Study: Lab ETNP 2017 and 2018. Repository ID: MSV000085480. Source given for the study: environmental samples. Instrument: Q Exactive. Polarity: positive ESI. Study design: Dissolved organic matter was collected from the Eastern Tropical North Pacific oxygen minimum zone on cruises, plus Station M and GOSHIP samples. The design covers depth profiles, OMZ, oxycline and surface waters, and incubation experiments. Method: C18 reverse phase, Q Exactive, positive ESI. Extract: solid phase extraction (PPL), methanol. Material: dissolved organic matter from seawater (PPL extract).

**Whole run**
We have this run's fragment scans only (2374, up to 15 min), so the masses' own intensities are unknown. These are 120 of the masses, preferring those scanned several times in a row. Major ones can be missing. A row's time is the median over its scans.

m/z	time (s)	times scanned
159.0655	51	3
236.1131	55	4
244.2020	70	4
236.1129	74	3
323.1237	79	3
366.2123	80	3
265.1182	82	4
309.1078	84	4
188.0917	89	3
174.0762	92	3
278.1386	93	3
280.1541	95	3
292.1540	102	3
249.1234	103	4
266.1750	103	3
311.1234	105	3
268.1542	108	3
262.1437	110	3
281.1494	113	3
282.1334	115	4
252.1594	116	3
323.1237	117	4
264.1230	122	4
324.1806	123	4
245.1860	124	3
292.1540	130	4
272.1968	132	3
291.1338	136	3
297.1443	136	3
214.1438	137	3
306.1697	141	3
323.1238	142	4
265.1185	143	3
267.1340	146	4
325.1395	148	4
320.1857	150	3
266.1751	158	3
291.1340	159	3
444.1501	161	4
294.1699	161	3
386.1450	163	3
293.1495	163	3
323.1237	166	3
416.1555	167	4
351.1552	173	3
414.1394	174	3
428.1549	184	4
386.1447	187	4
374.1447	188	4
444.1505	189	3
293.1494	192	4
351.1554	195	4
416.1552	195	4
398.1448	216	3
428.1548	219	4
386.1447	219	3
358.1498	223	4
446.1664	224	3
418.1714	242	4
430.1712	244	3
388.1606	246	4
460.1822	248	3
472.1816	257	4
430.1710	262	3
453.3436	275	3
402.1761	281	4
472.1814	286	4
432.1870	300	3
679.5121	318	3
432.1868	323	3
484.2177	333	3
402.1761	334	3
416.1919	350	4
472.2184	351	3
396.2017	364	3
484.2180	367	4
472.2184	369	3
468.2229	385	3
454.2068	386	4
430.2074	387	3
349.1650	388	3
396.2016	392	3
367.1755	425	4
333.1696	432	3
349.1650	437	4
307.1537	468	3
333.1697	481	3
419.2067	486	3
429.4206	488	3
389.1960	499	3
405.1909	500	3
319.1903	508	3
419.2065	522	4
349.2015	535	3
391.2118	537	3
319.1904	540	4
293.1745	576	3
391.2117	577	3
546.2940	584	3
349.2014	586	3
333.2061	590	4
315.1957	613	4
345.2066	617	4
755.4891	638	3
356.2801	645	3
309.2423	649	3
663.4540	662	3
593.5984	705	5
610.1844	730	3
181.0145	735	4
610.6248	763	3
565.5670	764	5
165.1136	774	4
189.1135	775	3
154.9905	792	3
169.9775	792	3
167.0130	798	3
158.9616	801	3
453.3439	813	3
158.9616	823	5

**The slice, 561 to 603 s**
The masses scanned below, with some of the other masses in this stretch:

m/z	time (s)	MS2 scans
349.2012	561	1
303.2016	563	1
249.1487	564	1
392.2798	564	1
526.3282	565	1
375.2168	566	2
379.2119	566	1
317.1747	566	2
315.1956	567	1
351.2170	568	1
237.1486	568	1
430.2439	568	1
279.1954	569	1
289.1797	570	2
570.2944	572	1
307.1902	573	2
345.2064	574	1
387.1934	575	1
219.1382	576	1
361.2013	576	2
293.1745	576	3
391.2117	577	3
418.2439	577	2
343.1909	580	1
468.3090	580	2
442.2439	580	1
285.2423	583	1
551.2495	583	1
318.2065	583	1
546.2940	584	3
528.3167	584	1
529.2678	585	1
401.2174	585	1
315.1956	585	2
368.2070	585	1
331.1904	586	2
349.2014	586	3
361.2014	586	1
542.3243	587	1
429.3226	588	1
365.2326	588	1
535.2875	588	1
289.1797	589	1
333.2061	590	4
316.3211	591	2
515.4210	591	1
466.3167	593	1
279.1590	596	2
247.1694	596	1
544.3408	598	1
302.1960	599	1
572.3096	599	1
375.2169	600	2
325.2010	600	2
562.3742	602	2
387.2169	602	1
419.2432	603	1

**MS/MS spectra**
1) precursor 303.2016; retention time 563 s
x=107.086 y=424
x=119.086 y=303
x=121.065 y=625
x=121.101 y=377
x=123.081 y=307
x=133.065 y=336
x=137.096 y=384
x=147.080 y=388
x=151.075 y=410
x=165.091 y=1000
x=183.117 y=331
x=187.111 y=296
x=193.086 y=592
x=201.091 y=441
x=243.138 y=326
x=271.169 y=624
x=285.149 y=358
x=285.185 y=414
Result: Unknown.

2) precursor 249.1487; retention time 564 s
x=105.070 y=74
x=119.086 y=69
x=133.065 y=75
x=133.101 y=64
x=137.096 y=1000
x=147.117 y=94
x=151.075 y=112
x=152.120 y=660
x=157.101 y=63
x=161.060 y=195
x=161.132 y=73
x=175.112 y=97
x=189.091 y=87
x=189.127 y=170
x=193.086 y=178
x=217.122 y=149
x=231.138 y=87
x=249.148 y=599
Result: Composition C15H21O3+; not identified further. Confidence 1.00.
Fragment ions: m/z 249.148 C15H21O3+ (precursor); m/z 231.138 C15H19O2+ (loss of H2O); m/z 217.122 C14H17O2+ (loss of CH4O); m/z 193.086 C11H13O3+ (loss of C4H8); m/z 189.127 C13H17O+ (loss of C2H4O2); m/z 189.091 C12H13O2+ (loss of C3H8O); m/z 175.112 C12H15O+ (loss of C3H6O2); m/z 161.132 C12H17+ (loss of C3H4O3); m/z 161.060 C10H9O2+ (loss of C5H12O); m/z 157.101 C12H13+ (loss of C3H8O3); m/z 151.075 C9H11O2+ (loss of C6H10O); m/z 147.117 C11H15+ (loss of C4H6O3); m/z 137.096 C9H13O+ (loss of C6H8O2); m/z 133.101 C10H13+ (loss of C5H8O3); m/z 133.065 C9H9O+ (loss of C6H12O2); m/z 119.086 C9H11+ (loss of C6H10O3); m/z 105.070 C8H9+ (loss of C7H12O3)

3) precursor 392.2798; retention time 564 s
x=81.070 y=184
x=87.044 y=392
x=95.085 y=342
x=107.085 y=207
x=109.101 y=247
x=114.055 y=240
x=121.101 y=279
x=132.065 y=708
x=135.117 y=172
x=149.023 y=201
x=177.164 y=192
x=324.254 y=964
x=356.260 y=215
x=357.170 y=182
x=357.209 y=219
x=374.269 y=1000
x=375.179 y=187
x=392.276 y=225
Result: Composition C23H38NO4+; not identified further. Confidence 0.98.
Fragment ions: m/z 392.276 C23H38NO4+ (precursor); m/z 374.269 C23H36NO3+ (loss of H2O); m/z 356.260 C23H34NO2+ (loss of 2 H2O); m/z 324.254 C19H34NO3+ (loss of C4H4O); m/z 177.164 C13H21+; m/z 149.023 C8H5O3+; m/z 135.117 C10H15+; m/z 132.065 C5H10NO3+; m/z 121.101 C9H13+; m/z 114.055 C5H8NO2+; m/z 109.101 C8H13+; m/z 107.085 C8H11+; m/z 95.085 C7H11+; m/z 87.044 C4H7O2+; m/z 81.070 C6H9+

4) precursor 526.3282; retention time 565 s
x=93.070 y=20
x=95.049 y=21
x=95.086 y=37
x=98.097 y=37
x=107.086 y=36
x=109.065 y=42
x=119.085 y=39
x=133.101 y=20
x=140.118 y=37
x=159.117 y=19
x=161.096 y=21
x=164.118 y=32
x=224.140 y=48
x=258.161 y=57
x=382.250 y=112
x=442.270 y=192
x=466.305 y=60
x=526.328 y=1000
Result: Composition C30H44N3O5+; not identified further. Confidence 0.95.
Fragment ions: m/z 526.328 C30H44N3O5+ (precursor); m/z 466.305 C28H40N3O3+ (loss of C2H4O2); m/z 442.270 C25H36N3O4+ (loss of C5H8O); m/z 382.250 C23H32N3O2+ (loss of C7H12O3); m/z 224.140 C11H18N3O2+; m/z 164.118 C9H14N3+; m/z 161.096 C11H13O+; m/z 159.117 C12H15+; m/z 140.118 C7H14N3+; m/z 133.101 C10H13+; m/z 119.085 C9H11+; m/z 109.065 C7H9O+; m/z 107.086 C8H11+; m/z 98.097 C6H12N+; m/z 95.086 C7H11+; m/z 95.049 C6H7O+; m/z 93.070 C7H9+

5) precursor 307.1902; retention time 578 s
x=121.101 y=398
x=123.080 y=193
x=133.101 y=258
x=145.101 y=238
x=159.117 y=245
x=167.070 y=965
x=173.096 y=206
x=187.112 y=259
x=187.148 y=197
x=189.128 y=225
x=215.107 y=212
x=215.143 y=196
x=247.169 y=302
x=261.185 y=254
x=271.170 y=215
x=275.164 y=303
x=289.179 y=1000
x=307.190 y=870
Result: Composition C18H27O4+; not identified further. Confidence 1.00.
Fragment ions: m/z 307.190 C18H27O4+ (precursor); m/z 289.179 C18H25O3+ (loss of H2O); m/z 275.164 C17H23O3+ (loss of CH4O); m/z 271.170 C18H23O2+ (loss of 2 H2O); m/z 261.185 C17H25O2+ (loss of CH2O2); m/z 247.169 C16H23O2+ (loss of C2H4O2); m/z 215.143 C15H19O+ (loss of C3H8O3); m/z 189.128 C13H17O+ (loss of C5H10O3); m/z 187.148 C14H19+ (loss of C4H8O4); m/z 187.112 C13H15O+ (loss of C5H12O3); m/z 173.096 C12H13O+ (loss of C6H14O3); m/z 167.070 C9H11O3+ (loss of C9H16O); m/z 159.117 C12H15+ (loss of C6H12O4); m/z 145.101 C11H13+ (loss of C7H14O4); m/z 133.101 C10H13+ (loss of C8H14O4); m/z 123.080 C8H11O+ (loss of C10H16O3); m/z 121.101 C9H13+ (loss of C9H14O4)

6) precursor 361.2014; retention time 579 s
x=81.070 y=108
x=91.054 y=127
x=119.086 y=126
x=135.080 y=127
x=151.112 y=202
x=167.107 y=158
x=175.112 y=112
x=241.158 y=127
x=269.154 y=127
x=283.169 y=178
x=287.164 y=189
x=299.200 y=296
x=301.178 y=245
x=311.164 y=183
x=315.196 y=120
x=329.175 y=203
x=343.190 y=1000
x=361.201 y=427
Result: Composition C21H29O5+; not identified further. Confidence 1.00.
Fragment ions: m/z 361.201 C21H29O5+ (precursor); m/z 343.190 C21H27O4+ (loss of H2O); m/z 329.175 C20H25O4+ (loss of CH4O); m/z 315.196 C20H27O3+ (loss of CH2O2); m/z 311.164 C20H23O3+; m/z 299.200 C20H27O2+ (loss of CH2O3); m/z 287.164 C18H23O3+ (loss of C3H6O2); m/z 283.169 C19H23O2+ (loss of C2H6O3); m/z 269.154 C18H21O2+ (loss of C3H8O3); m/z 241.158 C17H21O+ (loss of C4H8O4); m/z 175.112 C12H15O+ (loss of C9H14O4); m/z 167.107 C10H15O2+ (loss of C11H14O3); m/z 151.112 C10H15O+; m/z 135.080 C9H11O+; m/z 119.086 C9H11+; m/z 91.054 C7H7+; m/z 81.070 C6H9+

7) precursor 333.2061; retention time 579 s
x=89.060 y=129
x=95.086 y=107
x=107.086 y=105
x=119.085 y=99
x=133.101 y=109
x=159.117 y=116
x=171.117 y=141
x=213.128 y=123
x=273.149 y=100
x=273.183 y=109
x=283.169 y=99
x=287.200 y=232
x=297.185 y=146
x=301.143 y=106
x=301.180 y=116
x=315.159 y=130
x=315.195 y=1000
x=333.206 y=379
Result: Likely formula C20H28O4 ([M+H]+, ion C20H29O4+). Confidence 0.83.
Fragment ions: m/z 333.206 C20H29O4+ (precursor); m/z 315.195 C20H27O3+ (loss of H2O); m/z 301.180 C19H25O3+ (loss of CH4O); m/z 297.185 C20H25O2+ (loss of 2 H2O); m/z 287.200 C19H27O2+ (loss of CH2O2); m/z 283.169 C19H23O2+; m/z 273.149 C17H21O3+ (loss of C3H8O); m/z 213.128 C15H17O+ (loss of C5H12O3); m/z 171.117 C13H15+ (loss of C7H14O4); m/z 159.117 C12H15+ (loss of C8H14O4); m/z 133.101 C10H13+; m/z 119.085 C9H11+; m/z 107.086 C8H11+; m/z 95.086 C7H11+

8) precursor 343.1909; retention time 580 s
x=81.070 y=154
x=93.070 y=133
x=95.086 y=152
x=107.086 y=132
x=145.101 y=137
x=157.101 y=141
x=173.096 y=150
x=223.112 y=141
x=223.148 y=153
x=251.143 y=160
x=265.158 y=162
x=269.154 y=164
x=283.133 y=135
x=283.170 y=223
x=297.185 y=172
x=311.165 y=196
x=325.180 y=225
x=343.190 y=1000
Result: Composition C21H27O4+; not identified further. Confidence 1.00.
Fragment ions: m/z 343.190 C21H27O4+ (precursor); m/z 325.180 C21H25O3+ (loss of H2O); m/z 311.165 C20H23O3+ (loss of CH4O); m/z 297.185 C20H25O2+ (loss of CH2O2); m/z 283.170 C19H23O2+ (loss of C2H4O2); m/z 283.133 C18H19O3+ (loss of C3H8O); m/z 269.154 C18H21O2+ (loss of C3H6O2); m/z 265.158 C19H21O+ (loss of C2H6O3); m/z 251.143 C18H19O+ (loss of C3H8O3); m/z 223.148 C17H19+ (loss of C4H8O4); m/z 223.112 C16H15O+ (loss of C5H12O3); m/z 173.096 C12H13O+ (loss of C9H14O3); m/z 157.101 C12H13+ (loss of C9H14O4); m/z 145.101 C11H13+ (loss of C10H14O4); m/z 107.086 C8H11+; m/z 95.086 C7H11+; m/z 93.070 C7H9+; m/z 81.070 C6H9+

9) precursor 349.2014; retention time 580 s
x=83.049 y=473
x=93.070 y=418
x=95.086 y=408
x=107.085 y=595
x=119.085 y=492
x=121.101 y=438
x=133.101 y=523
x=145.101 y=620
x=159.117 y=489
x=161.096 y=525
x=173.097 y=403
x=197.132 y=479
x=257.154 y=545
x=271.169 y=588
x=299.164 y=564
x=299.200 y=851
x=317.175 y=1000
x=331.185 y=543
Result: Composition C20H29O5+; not identified further. Confidence 1.00.
Fragment ions: m/z 317.175 C19H25O4+ (loss of CH4O); m/z 299.164 C19H23O3+; m/z 271.169 C18H23O2+ (loss of C2H6O3); m/z 257.154 C17H21O2+ (loss of C3H8O3); m/z 197.132 C15H17+ (loss of C5H12O5); m/z 173.097 C12H13O+ (loss of C8H16O4); m/z 161.096 C11H13O+ (loss of C9H16O4); m/z 159.117 C12H15+ (loss of C8H14O5); m/z 145.101 C11H13+; m/z 133.101 C10H13+; m/z 121.101 C9H13+; m/z 119.085 C9H11+; m/z 107.085 C8H11+; m/z 95.086 C7H11+; m/z 93.070 C7H9+; m/z 83.049 C5H7O+

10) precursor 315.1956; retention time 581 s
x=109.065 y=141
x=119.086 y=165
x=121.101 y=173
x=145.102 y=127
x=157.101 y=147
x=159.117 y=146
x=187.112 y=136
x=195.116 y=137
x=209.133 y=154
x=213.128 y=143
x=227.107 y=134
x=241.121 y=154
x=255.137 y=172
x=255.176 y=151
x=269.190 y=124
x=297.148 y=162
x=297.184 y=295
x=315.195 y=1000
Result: Composition C20H27O3+; not identified further. Confidence 1.00.
Fragment ions: m/z 315.195 C20H27O3+ (precursor); m/z 297.184 C20H25O2+ (loss of H2O); m/z 269.190 C19H25O+ (loss of CH2O2); m/z 241.121 C16H17O2+ (loss of C4H10O); m/z 227.107 C15H15O2+ (loss of C5H12O); m/z 213.128 C15H17O+ (loss of C5H10O2); m/z 209.133 C16H17+ (loss of C4H10O3); m/z 195.116 C15H15+ (loss of C5H12O3); m/z 187.112 C13H15O+ (loss of C7H12O2); m/z 159.117 C12H15+ (loss of C8H12O3); m/z 157.101 C12H13+ (loss of C8H14O3); m/z 145.102 C11H13+ (loss of C9H14O3); m/z 121.101 C9H13+ (loss of C11H14O3); m/z 119.086 C9H11+ (loss of C11H16O3); m/z 109.065 C7H9O+

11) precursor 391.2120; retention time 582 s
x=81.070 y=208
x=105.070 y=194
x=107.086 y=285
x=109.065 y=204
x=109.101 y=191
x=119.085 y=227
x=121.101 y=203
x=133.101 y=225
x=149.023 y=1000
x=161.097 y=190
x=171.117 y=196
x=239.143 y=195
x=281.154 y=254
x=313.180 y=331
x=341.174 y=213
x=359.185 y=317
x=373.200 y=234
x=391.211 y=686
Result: Composition C22H31O6+; not identified further. Confidence 0.99.
Fragment ions: m/z 391.211 C22H31O6+ (precursor); m/z 373.200 C22H29O5+ (loss of H2O); m/z 359.185 C21H27O5+ (loss of CH4O); m/z 341.174 C21H25O4+; m/z 313.180 C20H25O3+ (loss of C2H6O3); m/z 281.154 C19H21O2+; m/z 239.143 C17H19O+ (loss of C5H12O5); m/z 171.117 C13H15+; m/z 161.097 C11H13O+; m/z 149.023 C8H5O3+; m/z 133.101 C10H13+; m/z 121.101 C9H13+; m/z 119.085 C9H11+; m/z 109.101 C8H13+; m/z 109.065 C7H9O+; m/z 107.086 C8H11+; m/z 105.070 C8H9+; m/z 81.070 C6H9+

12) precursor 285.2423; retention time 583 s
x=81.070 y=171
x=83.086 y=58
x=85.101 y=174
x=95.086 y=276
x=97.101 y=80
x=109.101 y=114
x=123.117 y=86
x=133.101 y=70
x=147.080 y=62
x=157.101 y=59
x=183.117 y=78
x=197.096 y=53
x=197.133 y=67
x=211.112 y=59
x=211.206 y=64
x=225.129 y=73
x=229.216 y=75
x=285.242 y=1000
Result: Composition C17H33O3+; not identified further. Confidence 1.00.
Fragment ions: m/z 285.242 C17H33O3+ (precursor); m/z 229.216 C14H29O2+ (loss of C3H4O); m/z 211.206 C14H27O+ (loss of C3H6O2); m/z 133.101 C10H13+; m/z 123.117 C9H15+ (loss of C8H18O3); m/z 109.101 C8H13+ (loss of C9H20O3); m/z 97.101 C7H13+ (loss of C10H20O3); m/z 95.086 C7H11+ (loss of C10H22O3); m/z 85.101 C6H13+; m/z 83.086 C6H11+; m/z 81.070 C6H9+

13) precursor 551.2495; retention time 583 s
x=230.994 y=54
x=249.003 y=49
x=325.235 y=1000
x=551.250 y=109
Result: Probably SQMG 14:0, C23H44O11S, as [M+Na]+. Confidence 0.78.
Fragment ions: m/z 551.250 C23H44NaO11S+ (precursor); m/z 325.235 C17H34NaO4+; m/z 230.994 C6H8NaO6S+

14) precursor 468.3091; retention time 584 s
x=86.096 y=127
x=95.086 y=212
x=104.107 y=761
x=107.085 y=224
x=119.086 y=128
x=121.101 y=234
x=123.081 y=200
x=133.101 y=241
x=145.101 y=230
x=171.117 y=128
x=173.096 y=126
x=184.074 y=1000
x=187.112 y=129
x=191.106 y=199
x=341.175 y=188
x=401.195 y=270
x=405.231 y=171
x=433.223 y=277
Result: lysophosphatidylcholine; LPC 14:0; C22H46NO7P; [M+H]+.
Fragment ions: m/z 191.106 C12H15O2+; m/z 187.112 C13H15O+; m/z 184.074 C5H15NO4P+; m/z 173.096 C12H13O+; m/z 171.117 C13H15+; m/z 145.101 C11H13+; m/z 133.101 C10H13+; m/z 123.081 C8H11O+; m/z 121.101 C9H13+; m/z 119.086 C9H11+; m/z 107.085 C8H11+; m/z 104.107 C5H14NO+; m/z 95.086 C7H11+; m/z 86.096 C5H12N+

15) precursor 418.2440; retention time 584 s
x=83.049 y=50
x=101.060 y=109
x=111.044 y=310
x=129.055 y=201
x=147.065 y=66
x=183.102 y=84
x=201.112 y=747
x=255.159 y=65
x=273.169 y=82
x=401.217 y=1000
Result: Composition C20H36NO8+; not identified further. Confidence 1.00. Class: Carboxylic acids and derivatives.
Fragment ions: m/z 401.217 C20H33O8+ (loss of NH3); m/z 273.169 C14H25O5+ (loss of C6H11NO3); m/z 255.159 C14H23O4+ (loss of C6H13NO4); m/z 201.112 C10H17O4+; m/z 183.102 C10H15O3+; m/z 147.065 C6H11O4+; m/z 129.055 C6H9O3+; m/z 111.044 C6H7O2+; m/z 101.060 C5H9O2+; m/z 83.049 C5H7O+

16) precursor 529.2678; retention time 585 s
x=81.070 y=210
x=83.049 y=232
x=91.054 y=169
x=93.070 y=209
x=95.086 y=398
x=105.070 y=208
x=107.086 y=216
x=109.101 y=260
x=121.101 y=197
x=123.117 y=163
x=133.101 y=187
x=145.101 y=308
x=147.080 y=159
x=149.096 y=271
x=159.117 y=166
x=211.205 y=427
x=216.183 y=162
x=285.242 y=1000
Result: Comes out with scan 13, and the two masses fit one molecule, C23H44O11S, as [M+Na]+ there and [M+H]+ here. So this ion is probably C23H45O11S+.
Fragment ions: m/z 285.242 C17H33O3+; m/z 211.205 C14H27O+; m/z 159.117 C12H15+; m/z 149.096 C10H13O+; m/z 147.080 C10H11O+; m/z 145.101 C11H13+; m/z 133.101 C10H13+; m/z 123.117 C9H15+; m/z 121.101 C9H13+; m/z 109.101 C8H13+; m/z 107.086 C8H11+; m/z 105.070 C8H9+; m/z 95.086 C7H11+; m/z 93.070 C7H9+; m/z 91.054 C7H7+; m/z 83.049 C5H7O+; m/z 81.070 C6H9+

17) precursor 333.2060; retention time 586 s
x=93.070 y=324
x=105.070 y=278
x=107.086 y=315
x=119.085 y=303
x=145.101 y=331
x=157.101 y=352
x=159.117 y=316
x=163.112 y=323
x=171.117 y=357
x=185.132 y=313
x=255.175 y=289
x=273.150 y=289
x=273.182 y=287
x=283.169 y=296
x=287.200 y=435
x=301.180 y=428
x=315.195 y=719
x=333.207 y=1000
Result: Composition C20H29O4+; not identified further. Confidence 1.00.
Fragment ions: m/z 333.207 C20H29O4+ (precursor); m/z 315.195 C20H27O3+ (loss of H2O); m/z 301.180 C19H25O3+ (loss of CH4O); m/z 287.200 C19H27O2+ (loss of CH2O2); m/z 283.169 C19H23O2+; m/z 255.175 C18H23O+ (loss of C2H6O3); m/z 185.132 C14H17+ (loss of C6H12O4); m/z 171.117 C13H15+ (loss of C7H14O4); m/z 163.112 C11H15O+ (loss of C9H14O3); m/z 159.117 C12H15+ (loss of C8H14O4); m/z 157.101 C12H13+ (loss of C8H16O4); m/z 145.101 C11H13+ (loss of C9H16O4); m/z 119.085 C9H11+; m/z 107.086 C8H11+; m/z 105.070 C8H9+; m/z 93.070 C7H9+

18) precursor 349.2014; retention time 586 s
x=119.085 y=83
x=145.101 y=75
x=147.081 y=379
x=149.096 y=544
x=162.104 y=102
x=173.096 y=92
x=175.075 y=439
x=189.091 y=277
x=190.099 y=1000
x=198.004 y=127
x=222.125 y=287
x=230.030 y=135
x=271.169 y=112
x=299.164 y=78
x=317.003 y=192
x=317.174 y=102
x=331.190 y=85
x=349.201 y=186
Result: Composition C20H29O5+; not identified further. Confidence 0.99.
Fragment ions: m/z 349.201 C20H29O5+ (precursor); m/z 331.190 C20H27O4+ (loss of H2O); m/z 317.174 C19H25O4+ (loss of CH4O); m/z 299.164 C19H23O3+; m/z 271.169 C18H23O2+ (loss of C2H6O3); m/z 222.125 C13H18O3+•; m/z 190.099 C12H14O2+•; m/z 189.091 C12H13O2+ (loss of C8H16O3); m/z 175.075 C11H11O2+ (loss of C9H18O3); m/z 173.096 C12H13O+ (loss of C8H16O4); m/z 162.104 C11H14O+•; m/z 149.096 C10H13O+; m/z 147.081 C10H11O+; m/z 145.101 C11H13+; m/z 119.085 C9H11+

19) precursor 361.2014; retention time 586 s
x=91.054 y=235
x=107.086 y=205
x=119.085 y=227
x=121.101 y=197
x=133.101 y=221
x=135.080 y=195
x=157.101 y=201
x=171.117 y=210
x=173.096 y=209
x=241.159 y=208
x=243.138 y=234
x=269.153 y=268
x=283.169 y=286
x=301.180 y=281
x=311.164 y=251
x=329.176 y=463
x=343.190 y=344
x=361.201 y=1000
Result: Composition C21H29O5+; not identified further. Confidence 1.00.
Fragment ions: m/z 361.201 C21H29O5+ (precursor); m/z 343.190 C21H27O4+ (loss of H2O); m/z 329.176 C20H25O4+ (loss of CH4O); m/z 311.164 C20H23O3+; m/z 301.180 C19H25O3+ (loss of C2H4O2); m/z 283.169 C19H23O2+ (loss of C2H6O3); m/z 269.153 C18H21O2+ (loss of C3H8O3); m/z 243.138 C16H19O2+ (loss of C5H10O3); m/z 241.159 C17H21O+ (loss of C4H8O4); m/z 173.096 C12H13O+ (loss of C9H16O4); m/z 171.117 C13H15+ (loss of C8H14O5); m/z 157.101 C12H13+; m/z 135.080 C9H11O+; m/z 133.101 C10H13+; m/z 121.101 C9H13+; m/z 119.085 C9H11+; m/z 107.086 C8H11+; m/z 91.054 C7H7+

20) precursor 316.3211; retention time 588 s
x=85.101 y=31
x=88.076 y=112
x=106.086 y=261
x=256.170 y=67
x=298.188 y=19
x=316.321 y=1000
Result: Composition C19H42NO2+; not identified further. Confidence 1.00.
Fragment ions: m/z 316.321 C19H42NO2+ (precursor); m/z 85.101 C6H13+

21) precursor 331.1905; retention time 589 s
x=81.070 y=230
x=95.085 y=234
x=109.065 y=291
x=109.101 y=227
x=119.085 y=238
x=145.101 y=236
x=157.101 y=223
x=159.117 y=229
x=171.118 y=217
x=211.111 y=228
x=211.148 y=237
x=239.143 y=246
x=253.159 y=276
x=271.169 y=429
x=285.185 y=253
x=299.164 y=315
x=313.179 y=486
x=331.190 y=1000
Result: Composition C20H27O4+; not identified further. Confidence 1.00.
Fragment ions: m/z 331.190 C20H27O4+ (precursor); m/z 313.179 C20H25O3+ (loss of H2O); m/z 299.164 C19H23O3+ (loss of CH4O); m/z 285.185 C19H25O2+ (loss of CH2O2); m/z 271.169 C18H23O2+ (loss of C2H4O2); m/z 253.159 C18H21O+ (loss of C2H6O3); m/z 239.143 C17H19O+ (loss of C3H8O3); m/z 211.148 C16H19+ (loss of C4H8O4); m/z 211.111 C15H15O+ (loss of C5H12O3); m/z 171.118 C13H15+ (loss of C7H12O4); m/z 159.117 C12H15+ (loss of C8H12O4); m/z 157.101 C12H13+ (loss of C8H14O4); m/z 145.101 C11H13+ (loss of C9H14O4); m/z 119.085 C9H11+; m/z 109.101 C8H13+; m/z 109.065 C7H9O+; m/z 95.085 C7H11+; m/z 81.070 C6H9+

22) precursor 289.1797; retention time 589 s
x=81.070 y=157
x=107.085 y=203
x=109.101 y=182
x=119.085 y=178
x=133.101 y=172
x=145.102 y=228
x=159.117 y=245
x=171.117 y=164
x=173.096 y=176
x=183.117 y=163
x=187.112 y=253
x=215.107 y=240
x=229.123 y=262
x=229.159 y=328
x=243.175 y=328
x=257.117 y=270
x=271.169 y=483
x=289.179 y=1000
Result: Composition C18H25O3+; not identified further. Confidence 0.99.
Fragment ions: m/z 289.179 C18H25O3+ (precursor); m/z 271.169 C18H23O2+ (loss of H2O); m/z 243.175 C17H23O+ (loss of CH2O2); m/z 229.159 C16H21O+ (loss of C2H4O2); m/z 229.123 C15H17O2+ (loss of C3H8O); m/z 215.107 C14H15O2+ (loss of C4H10O); m/z 187.112 C13H15O+ (loss of C5H10O2); m/z 183.117 C14H15+ (loss of C4H10O3); m/z 173.096 C12H13O+ (loss of C6H12O2); m/z 171.117 C13H15+ (loss of C5H10O3); m/z 159.117 C12H15+ (loss of C6H10O3); m/z 145.102 C11H13+ (loss of C7H12O3); m/z 133.101 C10H13+ (loss of C8H12O3); m/z 119.085 C9H11+ (loss of C9H14O3); m/z 109.101 C8H13+ (loss of C10H12O3); m/z 107.085 C8H11+ (loss of C10H14O3); m/z 81.070 C6H9+

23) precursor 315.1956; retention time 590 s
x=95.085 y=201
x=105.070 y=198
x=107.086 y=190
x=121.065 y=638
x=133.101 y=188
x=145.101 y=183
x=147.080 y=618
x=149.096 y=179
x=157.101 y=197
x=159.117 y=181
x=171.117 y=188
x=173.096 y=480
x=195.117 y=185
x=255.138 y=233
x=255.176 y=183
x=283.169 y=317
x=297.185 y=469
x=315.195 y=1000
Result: Composition C20H27O3+; not identified further. Confidence 1.00.
Fragment ions: m/z 315.195 C20H27O3+ (precursor); m/z 297.185 C20H25O2+ (loss of H2O); m/z 283.169 C19H23O2+ (loss of CH4O); m/z 255.138 C17H19O2+ (loss of C3H8O); m/z 195.117 C15H15+ (loss of C5H12O3); m/z 173.096 C12H13O+ (loss of C8H14O2); m/z 171.117 C13H15+ (loss of C7H12O3); m/z 159.117 C12H15+ (loss of C8H12O3); m/z 157.101 C12H13+ (loss of C8H14O3); m/z 149.096 C10H13O+ (loss of C10H14O2); m/z 147.080 C10H11O+ (loss of C10H16O2); m/z 145.101 C11H13+ (loss of C9H14O3); m/z 133.101 C10H13+ (loss of C10H14O3); m/z 121.065 C8H9O+ (loss of C12H18O2); m/z 107.086 C8H11+; m/z 105.070 C8H9+; m/z 95.085 C7H11+

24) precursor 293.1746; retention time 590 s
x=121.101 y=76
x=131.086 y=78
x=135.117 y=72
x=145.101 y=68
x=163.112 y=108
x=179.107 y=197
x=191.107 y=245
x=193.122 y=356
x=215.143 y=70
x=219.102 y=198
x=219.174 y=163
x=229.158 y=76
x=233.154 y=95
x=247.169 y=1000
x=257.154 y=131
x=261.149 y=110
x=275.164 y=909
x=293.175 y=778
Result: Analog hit: a known compound | CC(C(=O)O)=C1CCC2(C)CCC(=O)C(C)C2C1=O | [M+H]+ | delta +28.0313 | +C2H4. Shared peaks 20, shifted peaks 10. Likely C17H24O4, observed as [M+H]+. The scaffold is a hypothesis.
Fragment ions: m/z 293.175 C17H25O4+ (precursor); m/z 275.164 C17H23O3+ (loss of H2O); m/z 257.154 C17H21O2+ (loss of 2 H2O); m/z 247.169 C16H23O2+ (loss of CH2O2); m/z 233.154 C15H21O2+ (loss of C2H4O2); m/z 229.158 C16H21O+ (loss of CH2O2 + H2O); m/z 219.174 C15H23O+ (loss of C2H2O3); m/z 191.107 C12H15O2+ (loss of C5H10O2); m/z 179.107 C11H15O2+ (loss of C6H10O2); m/z 163.112 C11H15O+ (loss of C6H10O3); m/z 145.101 C11H13+ (loss of C6H12O4); m/z 135.117 C10H15+ (loss of C7H10O4); m/z 131.086 C10H11+ (loss of C7H14O4); m/z 121.101 C9H13+ (loss of C8H12O4)

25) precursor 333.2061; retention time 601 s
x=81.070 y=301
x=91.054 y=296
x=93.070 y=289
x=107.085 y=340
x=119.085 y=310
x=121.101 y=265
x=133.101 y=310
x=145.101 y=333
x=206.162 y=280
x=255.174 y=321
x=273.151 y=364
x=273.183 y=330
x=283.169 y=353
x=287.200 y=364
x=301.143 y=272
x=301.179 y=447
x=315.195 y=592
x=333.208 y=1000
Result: Composition C20H29O4+; not identified further. Confidence 1.00.
Fragment ions: m/z 333.208 C20H29O4+ (precursor); m/z 315.195 C20H27O3+ (loss of H2O); m/z 301.179 C19H25O3+ (loss of CH4O); m/z 287.200 C19H27O2+ (loss of CH2O2); m/z 283.169 C19H23O2+; m/z 255.174 C18H23O+ (loss of C2H6O3); m/z 145.101 C11H13+ (loss of C9H16O4); m/z 133.101 C10H13+; m/z 121.101 C9H13+; m/z 119.085 C9H11+; m/z 107.085 C8H11+; m/z 93.070 C7H9+; m/z 91.054 C7H7+; m/z 81.070 C6H9+

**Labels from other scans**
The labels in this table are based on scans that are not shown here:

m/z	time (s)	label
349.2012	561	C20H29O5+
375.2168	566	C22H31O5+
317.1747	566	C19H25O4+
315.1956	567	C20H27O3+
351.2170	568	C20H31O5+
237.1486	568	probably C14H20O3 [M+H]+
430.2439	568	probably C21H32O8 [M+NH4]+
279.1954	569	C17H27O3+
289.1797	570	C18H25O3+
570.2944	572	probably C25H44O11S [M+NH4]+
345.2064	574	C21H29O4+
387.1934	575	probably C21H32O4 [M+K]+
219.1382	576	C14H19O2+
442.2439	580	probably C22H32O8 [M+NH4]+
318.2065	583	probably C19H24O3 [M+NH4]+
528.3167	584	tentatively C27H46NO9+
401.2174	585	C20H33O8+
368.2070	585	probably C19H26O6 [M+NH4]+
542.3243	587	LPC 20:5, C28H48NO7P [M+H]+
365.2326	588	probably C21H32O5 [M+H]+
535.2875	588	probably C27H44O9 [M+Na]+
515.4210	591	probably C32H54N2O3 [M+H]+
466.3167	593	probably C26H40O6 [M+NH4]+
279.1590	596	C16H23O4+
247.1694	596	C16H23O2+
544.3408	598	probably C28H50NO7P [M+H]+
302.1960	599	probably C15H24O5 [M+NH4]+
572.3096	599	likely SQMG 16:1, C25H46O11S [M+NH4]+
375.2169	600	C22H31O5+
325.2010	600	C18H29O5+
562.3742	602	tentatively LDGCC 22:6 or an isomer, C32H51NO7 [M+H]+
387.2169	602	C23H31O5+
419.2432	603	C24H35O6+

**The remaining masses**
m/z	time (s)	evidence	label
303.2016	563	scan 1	unknown
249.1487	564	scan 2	C15H21O3+
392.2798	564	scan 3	C23H38NO4+
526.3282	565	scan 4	C30H44N3O5+
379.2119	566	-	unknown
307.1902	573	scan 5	C18H27O4+
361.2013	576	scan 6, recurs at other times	C21H29O5+ (perhaps background, or a peak's tail)
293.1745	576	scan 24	probably C17H24O4 [M+H]+
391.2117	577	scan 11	C22H31O6+
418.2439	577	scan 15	C20H36NO8+
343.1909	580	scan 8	C21H27O4+
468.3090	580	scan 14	LPC 14:0, C22H46NO7P [M+H]+
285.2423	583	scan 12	C17H33O3+
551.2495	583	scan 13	likely SQMG 14:0, C23H44O11S [M+Na]+
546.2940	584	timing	probably [M+NH4]+ of the molecule that gives 551.2495 (likely SQMG 14:0)
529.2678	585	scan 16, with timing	probably [M+H]+ of the molecule that gives 551.2495 (likely SQMG 14:0)
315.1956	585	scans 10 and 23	C20H27O3+
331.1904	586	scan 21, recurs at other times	C20H27O4+ (perhaps background, or a peak's tail)
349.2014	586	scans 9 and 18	C20H29O5+
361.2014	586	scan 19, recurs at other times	C21H29O5+ (perhaps background, or a peak's tail)
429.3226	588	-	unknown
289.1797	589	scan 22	C18H25O3+
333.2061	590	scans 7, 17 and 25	probably C20H28O4 [M+H]+
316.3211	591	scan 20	C19H42NO2+

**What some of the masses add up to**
- At 583 s, 3 masses probably come from one molecule, likely SQMG 14:0 (C23H44O11S): 551.2495 [M+Na]+, 529.2678 [M+H]+ and 546.2940 [M+NH4]+.